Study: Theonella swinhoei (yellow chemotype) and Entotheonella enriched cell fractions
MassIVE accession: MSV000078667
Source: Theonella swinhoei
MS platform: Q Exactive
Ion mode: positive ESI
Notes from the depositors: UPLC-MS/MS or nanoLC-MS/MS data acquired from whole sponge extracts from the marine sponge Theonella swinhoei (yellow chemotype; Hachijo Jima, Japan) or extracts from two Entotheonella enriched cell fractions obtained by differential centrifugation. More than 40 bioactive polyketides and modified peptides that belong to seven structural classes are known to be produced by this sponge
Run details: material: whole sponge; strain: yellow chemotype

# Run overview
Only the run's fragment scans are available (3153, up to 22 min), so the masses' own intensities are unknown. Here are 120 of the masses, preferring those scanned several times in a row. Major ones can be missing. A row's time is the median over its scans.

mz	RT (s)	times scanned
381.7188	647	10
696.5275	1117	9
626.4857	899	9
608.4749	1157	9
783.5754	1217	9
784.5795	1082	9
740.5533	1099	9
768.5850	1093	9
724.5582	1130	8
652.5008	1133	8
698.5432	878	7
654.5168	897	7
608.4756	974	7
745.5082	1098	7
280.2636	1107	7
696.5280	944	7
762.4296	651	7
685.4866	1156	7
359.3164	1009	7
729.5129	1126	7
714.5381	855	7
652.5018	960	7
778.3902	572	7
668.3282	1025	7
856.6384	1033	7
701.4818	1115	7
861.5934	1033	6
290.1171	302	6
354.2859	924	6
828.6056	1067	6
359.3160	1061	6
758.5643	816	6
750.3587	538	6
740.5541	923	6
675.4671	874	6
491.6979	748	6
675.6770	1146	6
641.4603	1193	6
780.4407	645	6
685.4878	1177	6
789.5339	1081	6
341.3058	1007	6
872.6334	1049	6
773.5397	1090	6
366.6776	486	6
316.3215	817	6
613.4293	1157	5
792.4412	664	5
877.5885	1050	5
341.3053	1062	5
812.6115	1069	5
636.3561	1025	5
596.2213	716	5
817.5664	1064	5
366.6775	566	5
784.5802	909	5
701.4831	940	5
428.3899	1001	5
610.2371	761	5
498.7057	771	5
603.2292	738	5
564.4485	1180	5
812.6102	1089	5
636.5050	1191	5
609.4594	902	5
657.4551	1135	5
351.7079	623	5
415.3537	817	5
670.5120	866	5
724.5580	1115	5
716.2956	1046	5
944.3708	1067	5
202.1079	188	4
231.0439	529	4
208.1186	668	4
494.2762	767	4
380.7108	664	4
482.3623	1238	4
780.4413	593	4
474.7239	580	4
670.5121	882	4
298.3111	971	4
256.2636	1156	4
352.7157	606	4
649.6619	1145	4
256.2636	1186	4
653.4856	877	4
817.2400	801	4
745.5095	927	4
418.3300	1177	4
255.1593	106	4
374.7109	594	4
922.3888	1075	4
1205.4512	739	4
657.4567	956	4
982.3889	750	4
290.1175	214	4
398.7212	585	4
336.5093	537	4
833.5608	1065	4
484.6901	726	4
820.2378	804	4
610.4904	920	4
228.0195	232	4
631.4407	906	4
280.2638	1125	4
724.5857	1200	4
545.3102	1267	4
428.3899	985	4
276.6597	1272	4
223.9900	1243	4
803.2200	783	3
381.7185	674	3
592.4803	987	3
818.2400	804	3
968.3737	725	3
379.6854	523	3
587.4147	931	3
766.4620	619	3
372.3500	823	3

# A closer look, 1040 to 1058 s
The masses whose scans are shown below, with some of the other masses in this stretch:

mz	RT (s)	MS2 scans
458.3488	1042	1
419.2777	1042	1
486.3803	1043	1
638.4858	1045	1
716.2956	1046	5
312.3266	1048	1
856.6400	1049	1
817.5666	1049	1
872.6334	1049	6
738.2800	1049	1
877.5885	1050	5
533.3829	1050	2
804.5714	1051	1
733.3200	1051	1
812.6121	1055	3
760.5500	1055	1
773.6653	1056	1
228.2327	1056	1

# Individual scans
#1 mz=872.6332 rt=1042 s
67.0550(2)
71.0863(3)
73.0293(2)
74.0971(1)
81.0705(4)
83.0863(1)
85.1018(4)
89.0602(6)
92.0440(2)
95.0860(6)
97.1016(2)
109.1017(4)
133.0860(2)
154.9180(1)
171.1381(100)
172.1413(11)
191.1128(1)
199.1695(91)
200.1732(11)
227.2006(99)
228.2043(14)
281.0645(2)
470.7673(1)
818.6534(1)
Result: Likely CCCCCCCCCCCC(=O)OCCOCCOCCOCCOCCOCCOCCOCCOCCOCCOCCOCCOC(=O)CCCCCCC or a close isomer (C44H86O15, [M+NH4]+).
Annotated peaks: m/z 81.0705 C6H9+ | m/z 85.1018 C6H13+ | m/z 89.0602 C4H9O2+ | m/z 95.0860 C7H11+ | m/z 109.1017 C8H13+ | m/z 171.1381 C10H19O2+ | m/z 199.1695 C12H23O2+ | m/z 227.2006 C14H27O2+

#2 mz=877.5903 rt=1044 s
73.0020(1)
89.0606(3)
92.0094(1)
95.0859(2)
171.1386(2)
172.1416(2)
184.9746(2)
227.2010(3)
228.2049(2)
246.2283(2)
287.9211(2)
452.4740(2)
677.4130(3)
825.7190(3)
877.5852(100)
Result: Elutes with scan 1, and together they fit one molecule, C44H86O15, as [M+NH4]+ there and [M+Na]+ here. The ion is then C44H86NaO15+.

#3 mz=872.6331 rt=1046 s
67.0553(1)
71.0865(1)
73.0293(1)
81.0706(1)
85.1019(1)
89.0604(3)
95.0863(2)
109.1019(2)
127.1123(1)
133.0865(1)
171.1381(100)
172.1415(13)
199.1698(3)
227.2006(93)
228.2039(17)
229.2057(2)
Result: Likely CCCCCCCCCCCC(=O)OCCOCCOCCOCCOCCOCCOCCOCCOCCOCCOCCOCCOC(=O)CCCCCCC or a close isomer (C44H86O15, [M+NH4]+).
Annotated peaks: m/z 171.1381 C10H19O2+ | m/z 227.2006 C14H27O2+

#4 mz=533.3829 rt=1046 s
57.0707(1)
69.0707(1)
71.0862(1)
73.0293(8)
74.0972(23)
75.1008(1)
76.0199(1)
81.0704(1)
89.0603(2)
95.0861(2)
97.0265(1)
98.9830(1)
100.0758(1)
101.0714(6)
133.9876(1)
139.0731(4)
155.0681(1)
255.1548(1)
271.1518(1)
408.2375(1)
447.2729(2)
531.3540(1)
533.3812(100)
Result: Low-mass fragments fit 101.0714 C4H9N2O+, 95.0861 C7H11+, 89.0603 C4H9O2+, 74.0972 C4H12N+, 73.0293 C3H5O2+, 57.0707 C4H9+.

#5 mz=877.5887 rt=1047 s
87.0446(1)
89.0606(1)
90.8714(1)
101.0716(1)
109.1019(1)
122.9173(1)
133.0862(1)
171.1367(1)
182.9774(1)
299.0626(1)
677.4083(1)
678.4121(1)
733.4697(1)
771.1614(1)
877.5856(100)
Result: Elutes with scan 1, and together they fit one molecule, C44H86O15, as [M+NH4]+ there and [M+Na]+ here. Likely CCCCCCCCCCCC(=O)OCCOCCOCCOCCOCCOCCOCCOCCOCCOCCOCCOCCOC(=O)CCCCCCC or a close isomer (C44H86O15, [M+Na]+). Another ion of the same compound would help confirm this.
Annotated peaks: m/z 87.0446 C4H7O2+ | m/z 89.0606 C4H9O2+ | m/z 109.1019 C8H13+ | m/z 133.0862 C6H13O3+ | m/z 299.0626 C9H15O11+ | m/z 677.4083 C32H62NaO13+ | m/z 877.5856 C44H86NaO15+ precursor

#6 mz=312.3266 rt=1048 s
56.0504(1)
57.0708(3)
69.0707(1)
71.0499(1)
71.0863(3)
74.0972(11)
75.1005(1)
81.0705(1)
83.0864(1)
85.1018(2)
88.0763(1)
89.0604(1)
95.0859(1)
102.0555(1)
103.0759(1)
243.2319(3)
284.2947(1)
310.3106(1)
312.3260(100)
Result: Likely formula C20H41NO ([M+H]+, ion C20H42NO+).
Annotated peaks: m/z 56.0504 C3H6N+ | m/z 57.0708 C4H9+ | m/z 69.0707 C5H9+ | m/z 71.0499 C4H7O+ | m/z 71.0863 C5H11+ | m/z 74.0972 C4H12N+ | m/z 81.0705 C6H9+ | m/z 83.0864 C6H11+ | m/z 85.1018 C6H13+ | m/z 88.0763 C4H10NO+ | m/z 95.0859 C7H11+ | m/z 284.2947 C18H38NO+ (loss of C2H4) | m/z 312.3260 C20H42NO+ precursor

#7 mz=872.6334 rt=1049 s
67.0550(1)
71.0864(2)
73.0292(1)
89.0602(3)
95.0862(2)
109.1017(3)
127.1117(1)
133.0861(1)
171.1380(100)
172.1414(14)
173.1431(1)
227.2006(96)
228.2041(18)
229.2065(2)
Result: Likely CCCCCCCCCCCC(=O)OCCOCCOCCOCCOCCOCCOCCOCCOCCOCCOCCOCCOC(=O)CCCCCCC or a close isomer (C44H86O15, [M+NH4]+).
Annotated peaks: m/z 171.1380 C10H19O2+ | m/z 227.2006 C14H27O2+

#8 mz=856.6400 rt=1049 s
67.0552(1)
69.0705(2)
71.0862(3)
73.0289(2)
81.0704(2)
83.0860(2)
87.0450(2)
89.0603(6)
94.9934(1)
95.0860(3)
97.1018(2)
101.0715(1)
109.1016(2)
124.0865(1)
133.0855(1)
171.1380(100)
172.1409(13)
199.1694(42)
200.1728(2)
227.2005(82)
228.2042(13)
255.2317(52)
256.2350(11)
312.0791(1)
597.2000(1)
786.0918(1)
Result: Likely formula C44H86O14 ([M+NH4]+, ion C44H90NO14+).
Annotated peaks: m/z 89.0603 C4H9O2+ | m/z 171.1380 C10H19O2+ | m/z 199.1694 C12H23O2+ | m/z 227.2005 C14H27O2+ | m/z 255.2317 C16H31O2+
Structure candidates for C44H86O14 [M+NH4]+, most likely first: CCCCCCCCCCCC(=O)OCCOCCOCCOCCOCCOCCOCCOCCOCCOCCOCCOC(=O)CCCCCCCCC (25%) | CCCCCCCCCCCCCC(=O)OCCOCCOCCOCCOCCOCCOCCOCCOCCOCCOCCOC(=O)CCCCCCC (in silico) (16%) | other (59%)

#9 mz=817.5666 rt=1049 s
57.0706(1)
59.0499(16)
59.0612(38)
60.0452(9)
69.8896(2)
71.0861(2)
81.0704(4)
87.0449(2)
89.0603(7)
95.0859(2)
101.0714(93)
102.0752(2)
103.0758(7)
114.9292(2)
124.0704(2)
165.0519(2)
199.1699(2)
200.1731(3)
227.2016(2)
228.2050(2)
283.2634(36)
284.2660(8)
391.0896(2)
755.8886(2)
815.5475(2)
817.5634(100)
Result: The ion is C42H82NaO13+. Another ion of the same compound would help confirm this.

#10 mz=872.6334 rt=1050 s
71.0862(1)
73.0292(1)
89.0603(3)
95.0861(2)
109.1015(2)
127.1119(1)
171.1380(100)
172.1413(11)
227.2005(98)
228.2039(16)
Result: Likely CCCCCCCCCCCC(=O)OCCOCCOCCOCCOCCOCCOCCOCCOCCOCCOCCOCCOC(=O)CCCCCCC or a close isomer (C44H86O15, [M+NH4]+).
Annotated peaks: m/z 171.1380 C10H19O2+ | m/z 227.2005 C14H27O2+

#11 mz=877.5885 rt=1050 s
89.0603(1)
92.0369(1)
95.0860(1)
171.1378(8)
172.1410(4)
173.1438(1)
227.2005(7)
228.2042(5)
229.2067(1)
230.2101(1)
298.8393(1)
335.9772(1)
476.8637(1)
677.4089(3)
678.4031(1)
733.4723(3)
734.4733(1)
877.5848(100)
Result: Appears at about the same time as scan 1, and the two masses fit one molecule, C44H86O15, as [M+NH4]+ there and [M+Na]+ here. Likely CCCCCCCCCCCC(=O)OCCOCCOCCOCCOCCOCCOCCOCCOCCOCCOCCOCCOC(=O)CCCCCCC or a close isomer (C44H86O15, [M+Na]+). Another ion of the same compound would help confirm this.
Annotated peaks: m/z 89.0603 C4H9O2+ | m/z 95.0860 C7H11+ | m/z 171.1378 C10H19O2+ | m/z 227.2005 C14H27O2+ | m/z 677.4089 C32H62NaO13+ | m/z 733.4723 C36H70NaO13+ | m/z 877.5848 C44H86NaO15+ precursor

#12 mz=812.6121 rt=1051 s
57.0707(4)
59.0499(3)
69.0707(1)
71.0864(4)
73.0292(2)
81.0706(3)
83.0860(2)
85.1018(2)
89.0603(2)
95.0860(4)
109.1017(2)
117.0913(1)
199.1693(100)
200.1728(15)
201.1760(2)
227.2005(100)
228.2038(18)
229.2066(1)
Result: Likely CCCCCCCCCCCC(=O)OCCOCCOCCOCCOCCOCCOCCOCCOCCOCCOC(=O)CCCCCCCCC or a close isomer (C42H82O13, [M+NH4]+). Likely class: Glycerolipids.
Annotated peaks: m/z 95.0860 C7H11+ | m/z 199.1693 C12H23O2+ | m/z 227.2005 C14H27O2+

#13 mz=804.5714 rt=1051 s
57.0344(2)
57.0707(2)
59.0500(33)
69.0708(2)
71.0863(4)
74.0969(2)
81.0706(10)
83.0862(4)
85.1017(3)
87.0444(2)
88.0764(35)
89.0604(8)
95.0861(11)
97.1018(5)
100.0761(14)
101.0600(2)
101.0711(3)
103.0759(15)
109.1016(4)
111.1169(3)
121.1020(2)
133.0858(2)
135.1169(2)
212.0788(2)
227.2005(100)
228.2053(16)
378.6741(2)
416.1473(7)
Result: Best ion formula, uncertain: C39H82NO15+.
Annotated peaks: m/z 59.0500 C3H7O+ | m/z 71.0863 C5H11+ | m/z 81.0706 C6H9+ | m/z 89.0604 C4H9O2+ | m/z 95.0861 C7H11+ | m/z 97.1018 C7H13+ | m/z 103.0759 C5H11O2+ | m/z 227.2005 C14H27O2+

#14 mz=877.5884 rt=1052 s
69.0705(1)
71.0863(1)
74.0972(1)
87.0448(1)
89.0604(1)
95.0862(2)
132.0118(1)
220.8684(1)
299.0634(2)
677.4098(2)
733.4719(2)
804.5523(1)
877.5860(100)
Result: Appears at about the same time as scan 1, and together they fit one molecule, C44H86O15, as [M+NH4]+ there and [M+Na]+ here. [M+Na]+ of C44H86O15; a weak lead is CCCCCCCCCCCC(=O)OCCOCCOCCOCCOCCOCCOCCOCCOCCOCCOCCOCCOC(=O)CCCCCCC or something close to it. Another ion of the same compound would help confirm this.
Annotated peaks: m/z 69.0705 C5H9+ | m/z 71.0863 C5H11+ | m/z 87.0448 C4H7O2+ | m/z 89.0604 C4H9O2+ | m/z 95.0862 C7H11+ | m/z 677.4098 C32H62NaO13+ | m/z 733.4719 C36H70NaO13+ | m/z 877.5860 C44H86NaO15+ precursor

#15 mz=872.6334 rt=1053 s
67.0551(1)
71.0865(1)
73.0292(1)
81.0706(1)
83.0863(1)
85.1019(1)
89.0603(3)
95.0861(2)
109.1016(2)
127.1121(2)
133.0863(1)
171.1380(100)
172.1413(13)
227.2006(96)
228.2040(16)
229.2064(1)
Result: Likely CCCCCCCCCCCC(=O)OCCOCCOCCOCCOCCOCCOCCOCCOCCOCCOCCOCCOC(=O)CCCCCCC or a close isomer (C44H86O15, [M+NH4]+).
Annotated peaks: m/z 171.1380 C10H19O2+ | m/z 227.2006 C14H27O2+

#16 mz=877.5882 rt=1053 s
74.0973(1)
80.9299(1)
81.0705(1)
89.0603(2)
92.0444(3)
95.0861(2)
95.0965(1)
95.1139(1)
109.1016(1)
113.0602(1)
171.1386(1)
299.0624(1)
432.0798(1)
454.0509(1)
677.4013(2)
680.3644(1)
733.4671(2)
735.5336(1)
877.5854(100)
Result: Appears at about the same time as scan 1, and together they fit one molecule, C44H86O15, as [M+NH4]+ there and [M+Na]+ here. The ion is then C44H86NaO15+.

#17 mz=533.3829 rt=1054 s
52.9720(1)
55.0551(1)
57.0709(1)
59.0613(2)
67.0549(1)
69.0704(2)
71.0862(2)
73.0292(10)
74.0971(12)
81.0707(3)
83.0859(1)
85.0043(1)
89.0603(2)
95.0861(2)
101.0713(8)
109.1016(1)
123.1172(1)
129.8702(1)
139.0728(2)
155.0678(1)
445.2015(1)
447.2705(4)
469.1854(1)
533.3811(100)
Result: Low-mass fragments fit 123.1172 C9H15+, 109.1016 C8H13+, 101.0713 C4H9N2O+, 95.0861 C7H11+, 89.0603 C4H9O2+, 83.0859 C6H11+, 81.0707 C6H9+, 74.0971 C4H12N+, 73.0292 C3H5O2+, 71.0862 C5H11+, 69.0704 C5H9+, 67.0549 C5H7+, 59.0613 C2H7N2+, 55.0551 C4H7+.

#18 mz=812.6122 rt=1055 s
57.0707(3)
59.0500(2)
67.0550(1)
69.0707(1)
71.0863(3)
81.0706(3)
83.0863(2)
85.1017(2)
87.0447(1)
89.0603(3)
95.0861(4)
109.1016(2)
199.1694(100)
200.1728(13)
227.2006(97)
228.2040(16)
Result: Likely CCCCCCCCCCCC(=O)OCCOCCOCCOCCOCCOCCOCCOCCOCCOCCOC(=O)CCCCCCCCC or a close isomer (C42H82O13, [M+NH4]+). Likely class: Glycerolipids.
Annotated peaks: m/z 199.1694 C12H23O2+ | m/z 227.2006 C14H27O2+

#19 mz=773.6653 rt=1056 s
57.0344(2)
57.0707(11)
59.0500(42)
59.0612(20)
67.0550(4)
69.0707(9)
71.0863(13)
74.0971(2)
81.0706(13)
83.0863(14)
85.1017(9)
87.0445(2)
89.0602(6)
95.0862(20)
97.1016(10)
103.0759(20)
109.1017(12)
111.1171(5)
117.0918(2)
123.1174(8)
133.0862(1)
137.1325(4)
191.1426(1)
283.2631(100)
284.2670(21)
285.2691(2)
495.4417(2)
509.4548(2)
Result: Low-mass fragments fit 123.1174 C9H15+, 109.1017 C8H13+, 103.0759 C5H11O2+, 97.1016 C7H13+, 95.0862 C7H11+, 89.0602 C4H9O2+, 85.1017 C6H13+, 83.0863 C6H11+, 81.0706 C6H9+, 71.0863 C5H11+, 69.0707 C5H9+, 59.0612 C2H7N2+, 59.0500 C3H7O+, 57.0707 C4H9+.

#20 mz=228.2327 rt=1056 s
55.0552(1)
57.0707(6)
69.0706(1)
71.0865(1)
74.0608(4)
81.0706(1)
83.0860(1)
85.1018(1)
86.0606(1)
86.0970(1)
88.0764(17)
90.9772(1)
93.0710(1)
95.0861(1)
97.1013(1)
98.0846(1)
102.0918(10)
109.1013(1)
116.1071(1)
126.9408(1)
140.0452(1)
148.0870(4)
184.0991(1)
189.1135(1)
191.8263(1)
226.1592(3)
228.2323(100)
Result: Likely Tetradecanamide, CCCCCCCCCCCCCC(N)=O or a close isomer (C14H29NO, [M+H]+). Likely class: Fatty Acyls.
Annotated peaks: m/z 57.0707 C4H9+ | m/z 69.0706 C5H9+ | m/z 71.0865 C5H11+ | m/z 74.0608 C3H8NO+ | m/z 81.0706 C6H9+ | m/z 83.0860 C6H11+ | m/z 86.0606 C4H8NO+ | m/z 86.0970 C5H12N+ | m/z 88.0764 C4H10NO+ | m/z 95.0861 C7H11+ | m/z 97.1013 C7H13+ | m/z 102.0918 C5H12NO+ | m/z 109.1013 C8H13+ | m/z 116.1071 C6H14NO+ | m/z 228.2323 C14H30NO+ precursor

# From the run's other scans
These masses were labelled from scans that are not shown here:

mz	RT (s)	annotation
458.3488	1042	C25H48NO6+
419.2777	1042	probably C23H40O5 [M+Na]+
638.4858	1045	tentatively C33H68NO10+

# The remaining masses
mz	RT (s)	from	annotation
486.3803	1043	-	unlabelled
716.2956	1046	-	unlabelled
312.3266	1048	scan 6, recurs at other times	probably C20H41NO [M+H]+ (perhaps background, or a peak's tail)
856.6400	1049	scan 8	probably C44H86O14 [M+NH4]+
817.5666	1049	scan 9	probably C42H82NaO13+
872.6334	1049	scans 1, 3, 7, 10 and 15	likely CCCCCCCCCCCC(=O)OCCOCCOCCOCCOCCOCCOCCOCCOCCOCCOCCOCCOC(=O)CCCCCCC or an isomer, C44H86O15 [M+NH4]+, usually a lab contaminant
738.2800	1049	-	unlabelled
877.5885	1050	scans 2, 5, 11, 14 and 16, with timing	probably [M+Na]+ of the molecule that gives 872.6334 (C44H86O15), usually a lab contaminant
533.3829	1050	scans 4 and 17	unlabelled
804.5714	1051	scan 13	tentatively C39H82NO15+
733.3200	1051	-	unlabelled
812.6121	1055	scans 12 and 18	likely CCCCCCCCCCCC(=O)OCCOCCOCCOCCOCCOCCOCCOCCOCCOCCOC(=O)CCCCCCCCC or an isomer, C42H82O13 [M+NH4]+, usually a lab contaminant
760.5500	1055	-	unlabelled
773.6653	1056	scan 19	unlabelled
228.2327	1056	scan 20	likely Tetradecanamide or an isomer, C14H29NO [M+H]+, usually a lab contaminant

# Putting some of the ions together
- At 1049 s, 2 masses probably come from one molecule, likely CCCCCCCCCCCC(=O)OCCOCCOCCOCCOCCOCCOCCOCCOCCOCCOCCOCCOC(=O)CCCCCCC or an isomer (C44H86O15), usually a lab contaminant: 872.6334 [M+NH4]+ and 877.5885 [M+Na]+.